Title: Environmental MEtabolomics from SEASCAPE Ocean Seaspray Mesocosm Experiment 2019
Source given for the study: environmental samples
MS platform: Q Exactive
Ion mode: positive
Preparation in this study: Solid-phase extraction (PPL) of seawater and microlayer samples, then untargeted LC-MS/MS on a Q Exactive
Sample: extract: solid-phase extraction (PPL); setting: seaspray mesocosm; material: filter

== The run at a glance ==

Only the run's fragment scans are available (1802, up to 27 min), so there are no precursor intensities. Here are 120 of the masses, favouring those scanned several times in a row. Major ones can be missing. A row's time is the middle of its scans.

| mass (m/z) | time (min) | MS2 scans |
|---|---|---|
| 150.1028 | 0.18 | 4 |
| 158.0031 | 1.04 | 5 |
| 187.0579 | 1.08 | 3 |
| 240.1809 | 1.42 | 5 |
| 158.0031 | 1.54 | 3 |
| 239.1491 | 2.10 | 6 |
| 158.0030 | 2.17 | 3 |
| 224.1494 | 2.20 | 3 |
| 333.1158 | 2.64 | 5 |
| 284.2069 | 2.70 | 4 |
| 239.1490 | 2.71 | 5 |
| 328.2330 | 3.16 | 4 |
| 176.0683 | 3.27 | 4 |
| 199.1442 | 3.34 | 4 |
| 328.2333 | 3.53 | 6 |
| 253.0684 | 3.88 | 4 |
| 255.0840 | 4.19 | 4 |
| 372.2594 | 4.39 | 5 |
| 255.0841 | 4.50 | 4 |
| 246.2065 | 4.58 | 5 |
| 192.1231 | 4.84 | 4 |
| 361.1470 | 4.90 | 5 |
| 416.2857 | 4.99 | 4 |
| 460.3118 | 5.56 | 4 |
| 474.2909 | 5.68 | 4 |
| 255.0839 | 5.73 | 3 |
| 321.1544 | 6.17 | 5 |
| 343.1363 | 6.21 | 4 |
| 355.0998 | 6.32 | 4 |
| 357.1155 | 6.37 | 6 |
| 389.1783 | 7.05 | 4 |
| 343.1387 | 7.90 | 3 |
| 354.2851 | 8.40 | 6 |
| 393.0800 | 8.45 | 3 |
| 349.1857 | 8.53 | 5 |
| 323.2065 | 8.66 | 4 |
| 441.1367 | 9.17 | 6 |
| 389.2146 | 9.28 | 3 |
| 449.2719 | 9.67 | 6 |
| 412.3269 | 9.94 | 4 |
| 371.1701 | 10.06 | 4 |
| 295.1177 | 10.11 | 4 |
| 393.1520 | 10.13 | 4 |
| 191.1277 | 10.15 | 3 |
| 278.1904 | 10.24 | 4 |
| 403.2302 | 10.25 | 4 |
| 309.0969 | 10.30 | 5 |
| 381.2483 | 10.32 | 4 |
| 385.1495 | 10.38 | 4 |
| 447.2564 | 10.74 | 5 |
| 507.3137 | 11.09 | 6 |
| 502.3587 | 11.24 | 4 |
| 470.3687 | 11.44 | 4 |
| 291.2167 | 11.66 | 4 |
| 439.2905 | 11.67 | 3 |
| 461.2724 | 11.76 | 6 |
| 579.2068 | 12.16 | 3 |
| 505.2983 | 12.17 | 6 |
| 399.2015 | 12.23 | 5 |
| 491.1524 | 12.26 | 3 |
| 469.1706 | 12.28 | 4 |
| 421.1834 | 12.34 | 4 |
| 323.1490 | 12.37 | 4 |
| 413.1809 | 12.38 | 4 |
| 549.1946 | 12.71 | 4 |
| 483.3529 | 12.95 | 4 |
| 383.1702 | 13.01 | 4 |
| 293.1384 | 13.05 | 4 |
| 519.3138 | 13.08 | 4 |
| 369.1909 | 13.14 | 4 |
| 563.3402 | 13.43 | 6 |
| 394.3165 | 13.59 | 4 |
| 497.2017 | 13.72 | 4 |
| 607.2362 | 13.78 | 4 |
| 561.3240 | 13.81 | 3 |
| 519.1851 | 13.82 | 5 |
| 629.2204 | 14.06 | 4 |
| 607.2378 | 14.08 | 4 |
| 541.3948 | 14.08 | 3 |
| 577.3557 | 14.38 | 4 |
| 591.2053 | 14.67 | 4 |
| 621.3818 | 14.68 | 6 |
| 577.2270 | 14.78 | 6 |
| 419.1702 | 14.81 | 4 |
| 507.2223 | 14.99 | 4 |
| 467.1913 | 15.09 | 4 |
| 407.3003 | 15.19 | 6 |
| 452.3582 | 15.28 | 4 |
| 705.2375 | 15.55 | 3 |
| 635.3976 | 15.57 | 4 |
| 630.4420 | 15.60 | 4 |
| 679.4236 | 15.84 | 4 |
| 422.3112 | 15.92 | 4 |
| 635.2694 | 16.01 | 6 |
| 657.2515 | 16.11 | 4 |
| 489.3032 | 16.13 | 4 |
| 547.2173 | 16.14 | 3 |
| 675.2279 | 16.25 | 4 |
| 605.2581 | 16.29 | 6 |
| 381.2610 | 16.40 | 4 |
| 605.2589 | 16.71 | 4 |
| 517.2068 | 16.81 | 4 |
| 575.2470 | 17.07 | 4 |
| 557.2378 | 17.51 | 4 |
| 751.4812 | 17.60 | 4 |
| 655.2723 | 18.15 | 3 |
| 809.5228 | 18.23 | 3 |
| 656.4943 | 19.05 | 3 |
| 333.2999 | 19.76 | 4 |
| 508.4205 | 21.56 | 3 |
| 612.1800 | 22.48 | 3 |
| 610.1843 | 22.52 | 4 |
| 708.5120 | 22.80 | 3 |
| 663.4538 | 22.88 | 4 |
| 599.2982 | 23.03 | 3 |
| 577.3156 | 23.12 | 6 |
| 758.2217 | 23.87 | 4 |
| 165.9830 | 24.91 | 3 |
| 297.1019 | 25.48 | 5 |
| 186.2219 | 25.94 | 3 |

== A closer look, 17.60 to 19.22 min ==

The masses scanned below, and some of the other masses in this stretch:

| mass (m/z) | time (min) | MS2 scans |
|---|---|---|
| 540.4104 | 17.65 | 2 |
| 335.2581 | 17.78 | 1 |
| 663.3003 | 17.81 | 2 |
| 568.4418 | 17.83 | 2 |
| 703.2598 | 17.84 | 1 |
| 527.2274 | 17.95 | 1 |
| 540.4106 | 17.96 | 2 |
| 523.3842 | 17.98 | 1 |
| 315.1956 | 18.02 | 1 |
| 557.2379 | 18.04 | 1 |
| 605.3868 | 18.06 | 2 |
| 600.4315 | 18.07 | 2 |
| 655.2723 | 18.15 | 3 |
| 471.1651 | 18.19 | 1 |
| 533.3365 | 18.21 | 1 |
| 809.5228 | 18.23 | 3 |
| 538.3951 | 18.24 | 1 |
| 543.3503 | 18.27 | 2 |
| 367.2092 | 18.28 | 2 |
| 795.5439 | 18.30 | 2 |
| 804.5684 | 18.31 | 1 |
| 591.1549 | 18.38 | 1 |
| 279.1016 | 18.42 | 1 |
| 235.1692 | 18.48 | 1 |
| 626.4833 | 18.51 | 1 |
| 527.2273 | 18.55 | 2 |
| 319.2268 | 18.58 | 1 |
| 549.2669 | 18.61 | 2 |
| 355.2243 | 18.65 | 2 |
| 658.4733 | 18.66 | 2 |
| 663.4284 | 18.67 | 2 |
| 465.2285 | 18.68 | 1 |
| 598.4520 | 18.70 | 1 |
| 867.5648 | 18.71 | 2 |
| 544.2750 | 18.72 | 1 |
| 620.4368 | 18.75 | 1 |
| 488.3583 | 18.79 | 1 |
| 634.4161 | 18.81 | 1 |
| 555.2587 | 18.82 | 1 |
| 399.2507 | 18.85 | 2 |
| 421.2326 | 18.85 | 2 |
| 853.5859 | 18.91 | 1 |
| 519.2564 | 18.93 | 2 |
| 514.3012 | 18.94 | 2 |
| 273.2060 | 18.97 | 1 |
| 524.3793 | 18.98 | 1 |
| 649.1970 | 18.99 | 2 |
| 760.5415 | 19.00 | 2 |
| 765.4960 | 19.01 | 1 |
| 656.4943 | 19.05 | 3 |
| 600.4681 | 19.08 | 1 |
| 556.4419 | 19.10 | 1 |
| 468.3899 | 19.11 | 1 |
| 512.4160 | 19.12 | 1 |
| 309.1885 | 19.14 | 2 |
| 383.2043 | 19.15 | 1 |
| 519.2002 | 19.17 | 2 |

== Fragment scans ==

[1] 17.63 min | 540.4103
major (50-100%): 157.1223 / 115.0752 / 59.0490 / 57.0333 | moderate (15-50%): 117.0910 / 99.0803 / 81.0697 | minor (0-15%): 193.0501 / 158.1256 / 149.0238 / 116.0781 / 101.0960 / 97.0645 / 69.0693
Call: C27H58NO9+; most likely C27H54O9 as [M+NH4]+. No structure assigned. Likely class: Organooxygen compounds.
Ranked candidates for C27H54O9 [M+NH4]+: C=CCOCC(C)OCC(C)OCC(C)OCC(C)OCC(C)OCC(C)OCC(C)OCC(C)O (in silico): 0.19; C=CCOC(C)COC(C)COC(C)COC(C)COC(C)COC(C)COC(C)COC(C)CO (in silico): 0.03; not listed: 0.78
Fragment ions: 57.0333 = C3H5O+; 59.0490 = C3H7O+; 69.0693 = C5H9+; 81.0697 = C6H9+; 97.0645 = C6H9O+; 99.0803 = C6H11O+; 101.0960 = C6H13O+; 115.0752 = C6H11O2+; 117.0910 = C6H13O2+; 149.0238 = C8H5O3+; 157.1223 = C9H17O2+; 193.0501 = C10H9O4+

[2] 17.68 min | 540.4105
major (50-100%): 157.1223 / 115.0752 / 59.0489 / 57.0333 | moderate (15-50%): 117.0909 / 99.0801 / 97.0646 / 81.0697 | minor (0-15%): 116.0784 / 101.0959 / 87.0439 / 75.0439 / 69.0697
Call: C27H58NO9+; most likely C27H54O9 as [M+NH4]+. No structure assigned. Likely class: Organooxygen compounds.
Ranked candidates for C27H54O9 [M+NH4]+: C=CCOCC(C)OCC(C)OCC(C)OCC(C)OCC(C)OCC(C)OCC(C)OCC(C)O (in silico): 0.19; C=CCOC(C)COC(C)COC(C)COC(C)COC(C)COC(C)COC(C)COC(C)CO (in silico): 0.03; not listed: 0.78
Fragment ions: 57.0333 = C3H5O+; 59.0489 = C3H7O+; 69.0697 = C5H9+; 75.0439 = C3H7O2+; 81.0697 = C6H9+; 87.0439 = C4H7O2+; 97.0646 = C6H9O+; 99.0801 = C6H11O+; 101.0959 = C6H13O+; 115.0752 = C6H11O2+; 117.0909 = C6H13O2+; 157.1223 = C9H17O2+

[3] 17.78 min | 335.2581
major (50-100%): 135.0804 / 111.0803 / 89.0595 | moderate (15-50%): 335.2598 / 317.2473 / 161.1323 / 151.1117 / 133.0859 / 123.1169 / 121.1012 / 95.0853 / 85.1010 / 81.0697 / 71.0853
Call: C21H35O3+; most likely C21H34O3 as [M+H]+. No structure assigned.
Fragment ions: 71.0853 = C5H11+; 81.0697 = C6H9+; 85.1010 = C6H13+; 95.0853 = C7H11+; 111.0803 = C7H11O+; 121.1012 = C9H13+; 123.1169 = C9H15+; 135.0804 = C9H11O+; 151.1117 = C10H15O+; 161.1323 = C12H17+; 317.2473 = C21H33O2+; 335.2598 = C21H35O3+ precursor

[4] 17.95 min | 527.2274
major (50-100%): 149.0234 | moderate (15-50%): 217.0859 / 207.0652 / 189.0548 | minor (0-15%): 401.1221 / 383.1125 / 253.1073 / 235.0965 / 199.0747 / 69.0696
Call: Ion formula probably C29H35O9+.
Fragment ions: 69.0696 = C5H9+; 149.0234 = C8H5O3+; 189.0548 = C11H9O3+; 199.0747 = C13H11O2+; 207.0652 = C11H11O4+; 217.0859 = C13H13O3+; 235.0965 = C13H15O4+; 253.1073 = C13H17O5+; 383.1125 = C21H19O7+; 401.1221 = C21H21O8+

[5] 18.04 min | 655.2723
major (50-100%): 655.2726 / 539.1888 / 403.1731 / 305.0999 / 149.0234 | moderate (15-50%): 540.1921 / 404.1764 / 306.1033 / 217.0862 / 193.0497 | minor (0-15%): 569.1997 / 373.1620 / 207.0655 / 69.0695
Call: C33H44NaO12+; most likely C33H44O12 as [M+Na]+. No structure assigned.
Fragment ions: 69.0695 = C5H9+; 149.0234 = C8H5O3+; 193.0497 = C10H9O4+; 207.0655 = C11H11O4+; 217.0862 = C13H13O3+; 305.0999 = C14H18NaO6+; 373.1620 = C19H26NaO6+; 403.1731 = C20H28NaO7+; 539.1888 = C27H32NaO10+; 569.1997 = C28H34NaO11+; 655.2726 = C33H44NaO12+ precursor

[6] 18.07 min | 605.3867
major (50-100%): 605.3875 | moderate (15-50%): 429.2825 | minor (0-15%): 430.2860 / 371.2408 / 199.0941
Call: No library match. No confident formula.

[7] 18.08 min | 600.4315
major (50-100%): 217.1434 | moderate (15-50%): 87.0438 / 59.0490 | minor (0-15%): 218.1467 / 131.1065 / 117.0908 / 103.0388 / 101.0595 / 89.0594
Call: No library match. No confident formula. By mass alone: 131.1065 C7H15O2+, 117.0908 C6H13O2+, 103.0388 C4H7O3+, 101.0595 C5H9O2+, 87.0438 C4H7O2+, 59.0490 C3H7O+.

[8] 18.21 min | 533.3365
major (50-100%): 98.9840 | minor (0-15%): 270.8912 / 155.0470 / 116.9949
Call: Composition C24H55O8P2+; not identified further. Likely class: Organic phosphoric acids and derivatives.
Fragment ions: 98.9840 = H4O4P+; 155.0470 = C4H12O4P+

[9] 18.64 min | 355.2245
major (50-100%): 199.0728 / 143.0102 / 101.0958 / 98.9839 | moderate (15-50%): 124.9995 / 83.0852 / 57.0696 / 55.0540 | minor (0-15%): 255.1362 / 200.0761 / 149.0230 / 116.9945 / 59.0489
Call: C16H36O6P+; most likely C16H35O6P as [M+H]+. No structure assigned. Likely class: Organic phosphoric acids and derivatives.
Ranked candidates for C16H35O6P [M+H]+: CCCCOCCOP(=O)(OCCCC)OCCOCCCC (in silico): 0.22; not listed: 0.78
Fragment ions: 55.0540 = C4H7+; 57.0696 = C4H9+; 59.0489 = C3H7O+; 83.0852 = C6H11+; 98.9839 = H4O4P+; 101.0958 = C6H13O+; 124.9995 = C2H6O4P+; 143.0102 = C2H8O5P+; 199.0728 = C6H16O5P+; 255.1362 = C10H24O5P+

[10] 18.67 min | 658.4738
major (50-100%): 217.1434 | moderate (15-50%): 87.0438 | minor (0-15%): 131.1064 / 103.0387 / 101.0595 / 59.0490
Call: Ion formula probably C32H68NO12+. This spectrum alone may not be enough to confirm it.
Ranked candidates for C32H64O12 [M+NH4]+: CCCCCCCCCCCC(=O)OCCOCCOCCOCCOCCOCCOCCOCCOCCOCCO: 0.45; not listed: 0.55
Fragment ions: 59.0490 = C3H7O+; 87.0438 = C4H7O2+; 101.0595 = C5H9O2+; 103.0387 = C4H7O3+; 131.1064 = C7H15O2+; 217.1434 = C11H21O4+

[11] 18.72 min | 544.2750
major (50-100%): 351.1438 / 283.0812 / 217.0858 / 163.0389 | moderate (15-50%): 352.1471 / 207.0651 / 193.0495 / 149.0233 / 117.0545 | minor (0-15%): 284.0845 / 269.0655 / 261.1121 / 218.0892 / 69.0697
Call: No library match. No confident formula. By mass alone: 117.0545 C5H9O3+, 69.0697 C5H9+.

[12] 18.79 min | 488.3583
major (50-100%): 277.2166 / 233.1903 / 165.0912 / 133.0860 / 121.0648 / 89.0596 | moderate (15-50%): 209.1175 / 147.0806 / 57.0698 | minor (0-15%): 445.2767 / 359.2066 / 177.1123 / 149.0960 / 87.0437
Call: [M+NH4]+ of C26H46O7, probably CC(C)(C)CC(C)(C)c1ccc(OCCOCCOCCOCCOCCOCCO)cc1. Likely class: Benzene and substituted derivatives.
Ranked candidates for C26H46O7 [M+NH4]+: CC(C)(C)CC(C)(C)c1ccc(OCCOCCOCCOCCOCCOCCO)cc1: 0.76; not listed: 0.24
Fragment ions: 57.0698 = C4H9+ from *C(C)(C)C; 87.0437 = C4H7O2+; 121.0648 = C8H9O+; 147.0806 = C10H11O+; 149.0960 = C10H13O+; 165.0912 = C10H13O2+; 209.1175 = C12H17O3+; 233.1903 = C16H25O+ from *CCOc1ccc(C(C)(C)CC(C)(C)C)cc1; 359.2066 = C18H31O7+ from *c1ccc(OCCOCCOCCOCCOCCOCCO)cc1

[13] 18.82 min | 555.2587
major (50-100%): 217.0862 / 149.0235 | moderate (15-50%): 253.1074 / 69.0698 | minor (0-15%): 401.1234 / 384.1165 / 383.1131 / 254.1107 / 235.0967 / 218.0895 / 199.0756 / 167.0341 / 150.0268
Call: Ion formula probably C31H39O9+. Another ion of the same compound would help confirm this.
Fragment ions: 69.0698 = C5H9+; 149.0235 = C8H5O3+; 167.0341 = C8H7O4+; 199.0756 = C13H11O2+; 217.0862 = C13H13O3+; 235.0967 = C13H15O4+; 253.1074 = C13H17O5+; 383.1131 = C21H19O7+; 401.1234 = C21H21O8+

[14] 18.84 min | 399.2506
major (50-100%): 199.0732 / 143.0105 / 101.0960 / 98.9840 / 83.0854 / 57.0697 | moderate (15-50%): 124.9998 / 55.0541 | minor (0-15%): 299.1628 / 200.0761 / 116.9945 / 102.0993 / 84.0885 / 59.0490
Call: Tri(butoxyethyl)phosphate, C18H39O7P, [M+H]+, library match (level 2). SMILES CCCCOCCOP(=O)(OCCOCCCC)OCCOCCCC. Belongs to Organic acids and derivatives / Organic phosphoric acids and derivatives.
Fragment ions: 55.0541 = C4H7+; 57.0697 = C4H9+; 59.0490 = C3H7O+; 83.0854 = C6H11+; 98.9840 = H4O4P+; 101.0960 = C6H13O+; 124.9998 = C2H6O4P+; 143.0105 = C2H8O5P+; 199.0732 = C6H16O5P+

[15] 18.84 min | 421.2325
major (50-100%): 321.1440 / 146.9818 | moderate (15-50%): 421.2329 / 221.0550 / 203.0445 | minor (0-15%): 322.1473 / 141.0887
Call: Elutes with scan 14, and the two masses fit one molecule, C18H39O7P, as [M+H]+ there and [M+Na]+ here. So this ion is probably C18H39NaO7P+.
Ranked candidates for C18H39O7P [M+Na]+: Tri(butoxyethyl)phosphate, CCCCOCCOP(=O)(OCCOCCCC)OCCOCCCC: 0.17; not listed: 0.83
Fragment ions: 141.0887 = C6H14NaO2+; 146.9818 = C2H5NaO4P+; 203.0445 = C6H13NaO4P+; 221.0550 = C6H15NaO5P+; 321.1440 = C12H27NaO6P+; 421.2329 = C18H39NaO7P+ precursor

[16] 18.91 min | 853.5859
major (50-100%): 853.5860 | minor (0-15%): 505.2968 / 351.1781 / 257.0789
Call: Tentatively CC(O)COC(C)COC(C)COC(C)COC(C)COC(C)COC(C)COC(C)COC(C)COC(C)COC(C)COC(C)COC(C)COC(C)CO (C42H86O15, [M+Na]+). Another ion of the same compound would help confirm this.
Fragment ions: 505.2968 = C23H46NaO10+; 853.5860 = C42H86NaO15+ precursor

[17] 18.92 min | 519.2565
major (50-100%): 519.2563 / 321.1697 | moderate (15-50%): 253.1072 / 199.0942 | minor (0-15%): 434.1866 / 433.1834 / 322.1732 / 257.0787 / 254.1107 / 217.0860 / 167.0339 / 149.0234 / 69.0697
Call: Ion formula probably C26H40NaO9+.
Fragment ions: 69.0697 = C5H9+; 149.0234 = C8H5O3+; 167.0339 = C8H7O4+; 199.0942 = C8H16NaO4+; 217.0860 = C13H13O3+; 253.1072 = C13H17O5+; 257.0787 = C13H14NaO4+; 321.1697 = C18H25O5+; 433.1834 = C21H30NaO8+; 519.2563 = C26H40NaO9+ precursor

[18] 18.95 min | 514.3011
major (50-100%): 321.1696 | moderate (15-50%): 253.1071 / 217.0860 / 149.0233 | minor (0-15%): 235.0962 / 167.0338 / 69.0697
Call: C26H44NO9+; most likely C26H40O9 as [M+NH4]+. No structure assigned.
Fragment ions: 69.0697 = C5H9+; 149.0233 = C8H5O3+; 167.0338 = C8H7O4+; 217.0860 = C13H13O3+; 235.0962 = C13H15O4+; 253.1071 = C13H17O5+; 321.1696 = C18H25O5+

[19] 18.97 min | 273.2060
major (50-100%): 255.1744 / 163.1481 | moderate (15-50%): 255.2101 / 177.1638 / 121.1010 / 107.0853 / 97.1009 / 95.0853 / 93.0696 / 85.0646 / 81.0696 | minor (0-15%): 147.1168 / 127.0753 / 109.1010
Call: C15H29O4+; most likely C15H28O4 as [M+H]+. No structure assigned.
Fragment ions: 81.0696 = C6H9+; 85.0646 = C5H9O+; 93.0696 = C7H9+; 95.0853 = C7H11+; 97.1009 = C7H13+; 107.0853 = C8H11+; 109.1010 = C8H13+; 121.1010 = C9H13+; 127.0753 = C7H11O2+; 147.1168 = C11H15+; 163.1481 = C12H19+; 177.1638 = C13H21+

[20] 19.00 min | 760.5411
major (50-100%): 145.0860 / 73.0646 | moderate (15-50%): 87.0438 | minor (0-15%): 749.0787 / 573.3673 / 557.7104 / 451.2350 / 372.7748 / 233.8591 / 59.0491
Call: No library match. No confident formula. By mass alone: 145.0860 C7H13O3+, 87.0438 C4H7O2+, 73.0646 C4H9O+.

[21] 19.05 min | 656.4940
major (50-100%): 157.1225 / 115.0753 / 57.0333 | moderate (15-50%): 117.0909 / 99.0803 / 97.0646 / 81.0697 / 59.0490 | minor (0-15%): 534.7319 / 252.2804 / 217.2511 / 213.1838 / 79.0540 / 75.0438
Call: C33H70NO11+; most likely C33H66O11 as [M+NH4]+. No structure assigned. Likely class: Organooxygen compounds.
Ranked candidates for C33H66O11 [M+NH4]+: C=CCOCC(C)OCC(C)OCC(C)OCC(C)OCC(C)OCC(C)OCC(C)OCC(C)OCC(C)OCC(C)O (in silico): 0.10; C=CCOC(C)COC(C)COC(C)COC(C)COC(C)COC(C)COC(C)COC(C)COC(C)COC(C)CO (in silico): 0.08; CCC(C)(C)C(=O)OCC(C)OCC(C)OCC(C)OCC(C)OCC(C)OCC(C)OCC(C)OCC(C)OCC(C)O: 0.03; C=CCOCCCOCCCOCCCOCCCOCCCOCCCOCCCOCCCOCCCOCC(C)O: 0.03; not listed: 0.76
Fragment ions: 57.0333 = C3H5O+; 59.0490 = C3H7O+; 75.0438 = C3H7O2+; 79.0540 = C6H7+; 81.0697 = C6H9+; 97.0646 = C6H9O+; 99.0803 = C6H11O+; 115.0753 = C6H11O2+; 117.0909 = C6H13O2+; 157.1225 = C9H17O2+

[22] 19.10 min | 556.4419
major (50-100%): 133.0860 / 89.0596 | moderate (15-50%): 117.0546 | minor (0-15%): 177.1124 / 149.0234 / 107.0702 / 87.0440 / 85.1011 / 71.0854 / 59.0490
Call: [M+NH4]+ of C28H58O9; probably Octaethylene glycol monododecyl ether, CCCCCCCCCCCCOCCOCCOCCOCCOCCOCCOCCOCCO or a near isomer. Likely class: Organooxygen compounds.
Fragment ions: 59.0490 = C3H7O+; 71.0854 = C5H11+; 85.1011 = C6H13+; 87.0440 = C4H7O2+; 89.0596 = C4H9O2+; 107.0702 = C4H11O3+; 117.0546 = C5H9O3+; 133.0860 = C6H13O3+; 149.0234 = C8H5O3+; 177.1124 = C8H17O4+

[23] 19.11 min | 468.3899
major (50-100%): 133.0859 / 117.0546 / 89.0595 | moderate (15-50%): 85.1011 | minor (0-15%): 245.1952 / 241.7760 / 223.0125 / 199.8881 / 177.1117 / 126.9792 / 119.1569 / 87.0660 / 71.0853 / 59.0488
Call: C24H54NO7+; most likely C24H50O7 as [M+NH4]+. No structure assigned. Likely class: Organooxygen compounds.
Ranked candidates for C24H50O7 [M+NH4]+: Hexaethylene glycol monododecyl ether, CCCCCCCCCCCCOCCOCCOCCOCCOCCOCCO: 0.34; CCCCCCCCCCC(C)OCCOCCOCCOCCOCCOCCO (in silico): 0.05; not listed: 0.61
Fragment ions: 59.0488 = C3H7O+; 71.0853 = C5H11+; 85.1011 = C6H13+; 117.0546 = C5H9O3+

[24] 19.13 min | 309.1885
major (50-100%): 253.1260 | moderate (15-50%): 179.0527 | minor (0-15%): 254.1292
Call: Ion formula probably C18H29O2S+.
Fragment ions: 179.0527 = C10H11OS+; 253.1260 = C14H21O2S+

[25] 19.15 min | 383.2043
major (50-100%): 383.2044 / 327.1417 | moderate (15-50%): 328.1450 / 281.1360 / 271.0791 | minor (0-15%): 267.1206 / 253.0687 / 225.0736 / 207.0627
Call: [M+Na]+ of C18H32O7, probably Tributyl citrate, CCCCOC(=O)CC(O)(CC(=O)OCCCC)C(=O)OCCCC. Likely class: Carboxylic acids and derivatives.
Ranked candidates for C18H32O7 [M+Na]+: Tributyl citrate, CCCCOC(=O)CC(O)(CC(=O)OCCCC)C(=O)OCCCC: 0.86; tris(2-methylpropyl) 2-hydroxypropane-1,2,3-tricarboxylate, CC(C)COC(=O)CC(O)(CC(=O)OCC(C)C)C(=O)OCC(C)C: 0.06; not listed: 0.08
Fragment ions: 207.0627 = C9H12NaO4+; 225.0736 = C9H14NaO5+; 253.0687 = C10H14NaO6+; 267.1206 = C12H20NaO5+; 271.0791 = C10H16NaO7+; 281.1360 = C13H22NaO5+; 327.1417 = C14H24NaO7+; 383.2044 = C18H32NaO7+ precursor

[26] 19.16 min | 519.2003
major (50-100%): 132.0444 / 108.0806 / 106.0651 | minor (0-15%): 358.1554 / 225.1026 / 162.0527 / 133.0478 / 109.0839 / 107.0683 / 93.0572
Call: C29H26F3N4O2+; most likely C29H25F3N4O2 as [M+H]+. No structure assigned. Likely class: Benzene and substituted derivatives.
Fragment ions: 106.0651 = C7H8N+; 108.0806 = C7H10N+; 132.0444 = C8H6NO+; 162.0527 = C7H7F3N+; 358.1554 = C22H20N3O2+

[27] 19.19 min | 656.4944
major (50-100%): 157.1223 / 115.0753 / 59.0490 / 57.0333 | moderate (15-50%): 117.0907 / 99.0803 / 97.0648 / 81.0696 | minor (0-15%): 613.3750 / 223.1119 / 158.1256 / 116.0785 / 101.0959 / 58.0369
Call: C33H70NO11+; most likely C33H66O11 as [M+NH4]+. No structure assigned. Likely class: Organooxygen compounds.
Ranked candidates for C33H66O11 [M+NH4]+: C=CCOCC(C)OCC(C)OCC(C)OCC(C)OCC(C)OCC(C)OCC(C)OCC(C)OCC(C)OCC(C)O (in silico): 0.10; C=CCOC(C)COC(C)COC(C)COC(C)COC(C)COC(C)COC(C)COC(C)COC(C)COC(C)CO (in silico): 0.08; CCC(C)(C)C(=O)OCC(C)OCC(C)OCC(C)OCC(C)OCC(C)OCC(C)OCC(C)OCC(C)OCC(C)O: 0.03; C=CCOCCCOCCCOCCCOCCCOCCCOCCCOCCCOCCCOCCCOCC(C)O: 0.03; not listed: 0.76
Fragment ions: 57.0333 = C3H5O+; 59.0490 = C3H7O+; 81.0696 = C6H9+; 97.0648 = C6H9O+; 99.0803 = C6H11O+; 101.0959 = C6H13O+; 115.0753 = C6H11O2+; 117.0907 = C6H13O2+; 157.1223 = C9H17O2+; 223.1119 = C16H15O+

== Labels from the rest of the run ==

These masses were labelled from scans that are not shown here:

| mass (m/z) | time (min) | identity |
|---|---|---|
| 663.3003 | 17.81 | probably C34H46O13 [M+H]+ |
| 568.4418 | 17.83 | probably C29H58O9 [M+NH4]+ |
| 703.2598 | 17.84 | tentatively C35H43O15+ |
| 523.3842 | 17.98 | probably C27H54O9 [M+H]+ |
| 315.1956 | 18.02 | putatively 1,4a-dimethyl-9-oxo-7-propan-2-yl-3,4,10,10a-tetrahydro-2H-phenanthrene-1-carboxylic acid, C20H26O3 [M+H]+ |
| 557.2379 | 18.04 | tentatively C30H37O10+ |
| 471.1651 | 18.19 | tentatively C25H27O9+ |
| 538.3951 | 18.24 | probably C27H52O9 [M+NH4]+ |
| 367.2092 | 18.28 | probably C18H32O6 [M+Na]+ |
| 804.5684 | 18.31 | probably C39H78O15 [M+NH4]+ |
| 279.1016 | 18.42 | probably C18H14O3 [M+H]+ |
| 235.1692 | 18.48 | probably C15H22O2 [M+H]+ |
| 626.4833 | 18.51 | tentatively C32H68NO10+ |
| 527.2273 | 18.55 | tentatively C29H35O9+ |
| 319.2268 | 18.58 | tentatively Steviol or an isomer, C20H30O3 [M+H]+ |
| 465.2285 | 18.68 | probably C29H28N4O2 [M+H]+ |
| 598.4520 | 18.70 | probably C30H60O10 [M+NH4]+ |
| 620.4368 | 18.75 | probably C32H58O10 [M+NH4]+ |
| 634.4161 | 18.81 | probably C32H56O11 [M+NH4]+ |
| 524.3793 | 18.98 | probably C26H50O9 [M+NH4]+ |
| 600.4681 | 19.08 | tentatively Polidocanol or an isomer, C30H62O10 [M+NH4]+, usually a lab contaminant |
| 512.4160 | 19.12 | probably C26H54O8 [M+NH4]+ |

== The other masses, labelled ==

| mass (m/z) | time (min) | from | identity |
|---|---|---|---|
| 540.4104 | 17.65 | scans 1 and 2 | probably C27H54O9 [M+NH4]+ |
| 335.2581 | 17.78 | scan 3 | probably C21H34O3 [M+H]+ |
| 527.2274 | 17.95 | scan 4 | tentatively C29H35O9+ |
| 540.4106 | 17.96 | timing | probably [M+NH4]+ of the molecule that gives 523.3842 (C27H54O9) |
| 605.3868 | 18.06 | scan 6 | not assigned |
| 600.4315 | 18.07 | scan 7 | not assigned |
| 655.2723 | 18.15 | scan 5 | probably C33H44O12 [M+Na]+ |
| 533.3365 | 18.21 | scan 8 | C24H55O8P2+ |
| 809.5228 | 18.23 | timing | probably [M+Na]+ of the molecule that gives 804.5684 (C39H78O15) |
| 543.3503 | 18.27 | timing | probably [M+Na]+ of the molecule that gives 538.3951 (C27H52O9) |
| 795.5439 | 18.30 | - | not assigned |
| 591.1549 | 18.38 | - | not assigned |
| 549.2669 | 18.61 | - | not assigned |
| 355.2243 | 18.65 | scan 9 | probably C16H35O6P [M+H]+ |
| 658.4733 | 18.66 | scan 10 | tentatively C32H68NO12+ |
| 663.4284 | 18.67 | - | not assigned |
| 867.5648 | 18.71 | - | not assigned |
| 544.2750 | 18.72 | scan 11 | not assigned |
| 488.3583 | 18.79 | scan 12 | likely CC(C)(C)CC(C)(C)c1ccc(OCCOCCOCCOCCOCCOCCO)cc1, C26H46O7 [M+NH4]+, usually a lab contaminant |
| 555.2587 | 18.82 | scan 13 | tentatively C31H39O9+ |
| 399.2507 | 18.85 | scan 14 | putatively Tri(butoxyethyl)phosphate, C18H39O7P [M+H]+, usually a lab contaminant |
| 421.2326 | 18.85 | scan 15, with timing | probably [M+Na]+ of the molecule that gives 399.2507 (putatively Tri(butoxyethyl)phosphate), usually a lab contaminant |
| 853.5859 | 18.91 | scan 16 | tentatively CC(O)COC(C)COC(C)COC(C)COC(C)COC(C)COC(C)COC(C)COC(C)COC(C)COC(C)COC(C)COC(C)COC(C)CO, C42H86O15 [M+Na]+, usually a lab contaminant |
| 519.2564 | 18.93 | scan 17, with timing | probably [M+Na]+ of the molecule that gives 514.3012 (C26H40O9) |
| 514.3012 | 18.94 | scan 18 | probably C26H40O9 [M+NH4]+ |
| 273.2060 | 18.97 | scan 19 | probably C15H28O4 [M+H]+ |
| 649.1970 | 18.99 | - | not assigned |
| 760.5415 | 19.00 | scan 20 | not assigned |
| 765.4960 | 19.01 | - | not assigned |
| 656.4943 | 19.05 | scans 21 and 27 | probably C33H66O11 [M+NH4]+ |
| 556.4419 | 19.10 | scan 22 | likely Octaethylene glycol monododecyl ether or an isomer, C28H58O9 [M+NH4]+, usually a lab contaminant |
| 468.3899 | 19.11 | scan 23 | probably C24H50O7 [M+NH4]+ |
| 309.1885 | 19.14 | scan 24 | tentatively C18H29O2S+ |
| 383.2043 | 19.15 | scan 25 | likely Tributyl citrate, C18H32O7 [M+Na]+, usually a lab contaminant |
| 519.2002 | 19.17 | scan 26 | probably C29H25F3N4O2 [M+H]+ |

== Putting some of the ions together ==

- At 17.98 min, 2 masses probably come from one molecule, C27H54O9: 523.3842 [M+H]+ and 540.4106 [M+NH4]+.
- At 18.24 min, 2 masses probably come from one molecule, C27H52O9: 538.3951 [M+NH4]+ and 543.3503 [M+Na]+.
- At 18.31 min, 2 masses probably come from one molecule, C39H78O15: 804.5684 [M+NH4]+ and 809.5228 [M+Na]+.
- At 18.85 min, 2 masses probably come from one molecule, putatively Tri(butoxyethyl)phosphate (C18H39O7P), usually a lab contaminant: 399.2507 [M+H]+ and 421.2326 [M+Na]+.
- At 18.94 min, 2 masses probably come from one molecule, C26H40O9: 514.3012 [M+NH4]+ and 519.2564 [M+Na]+.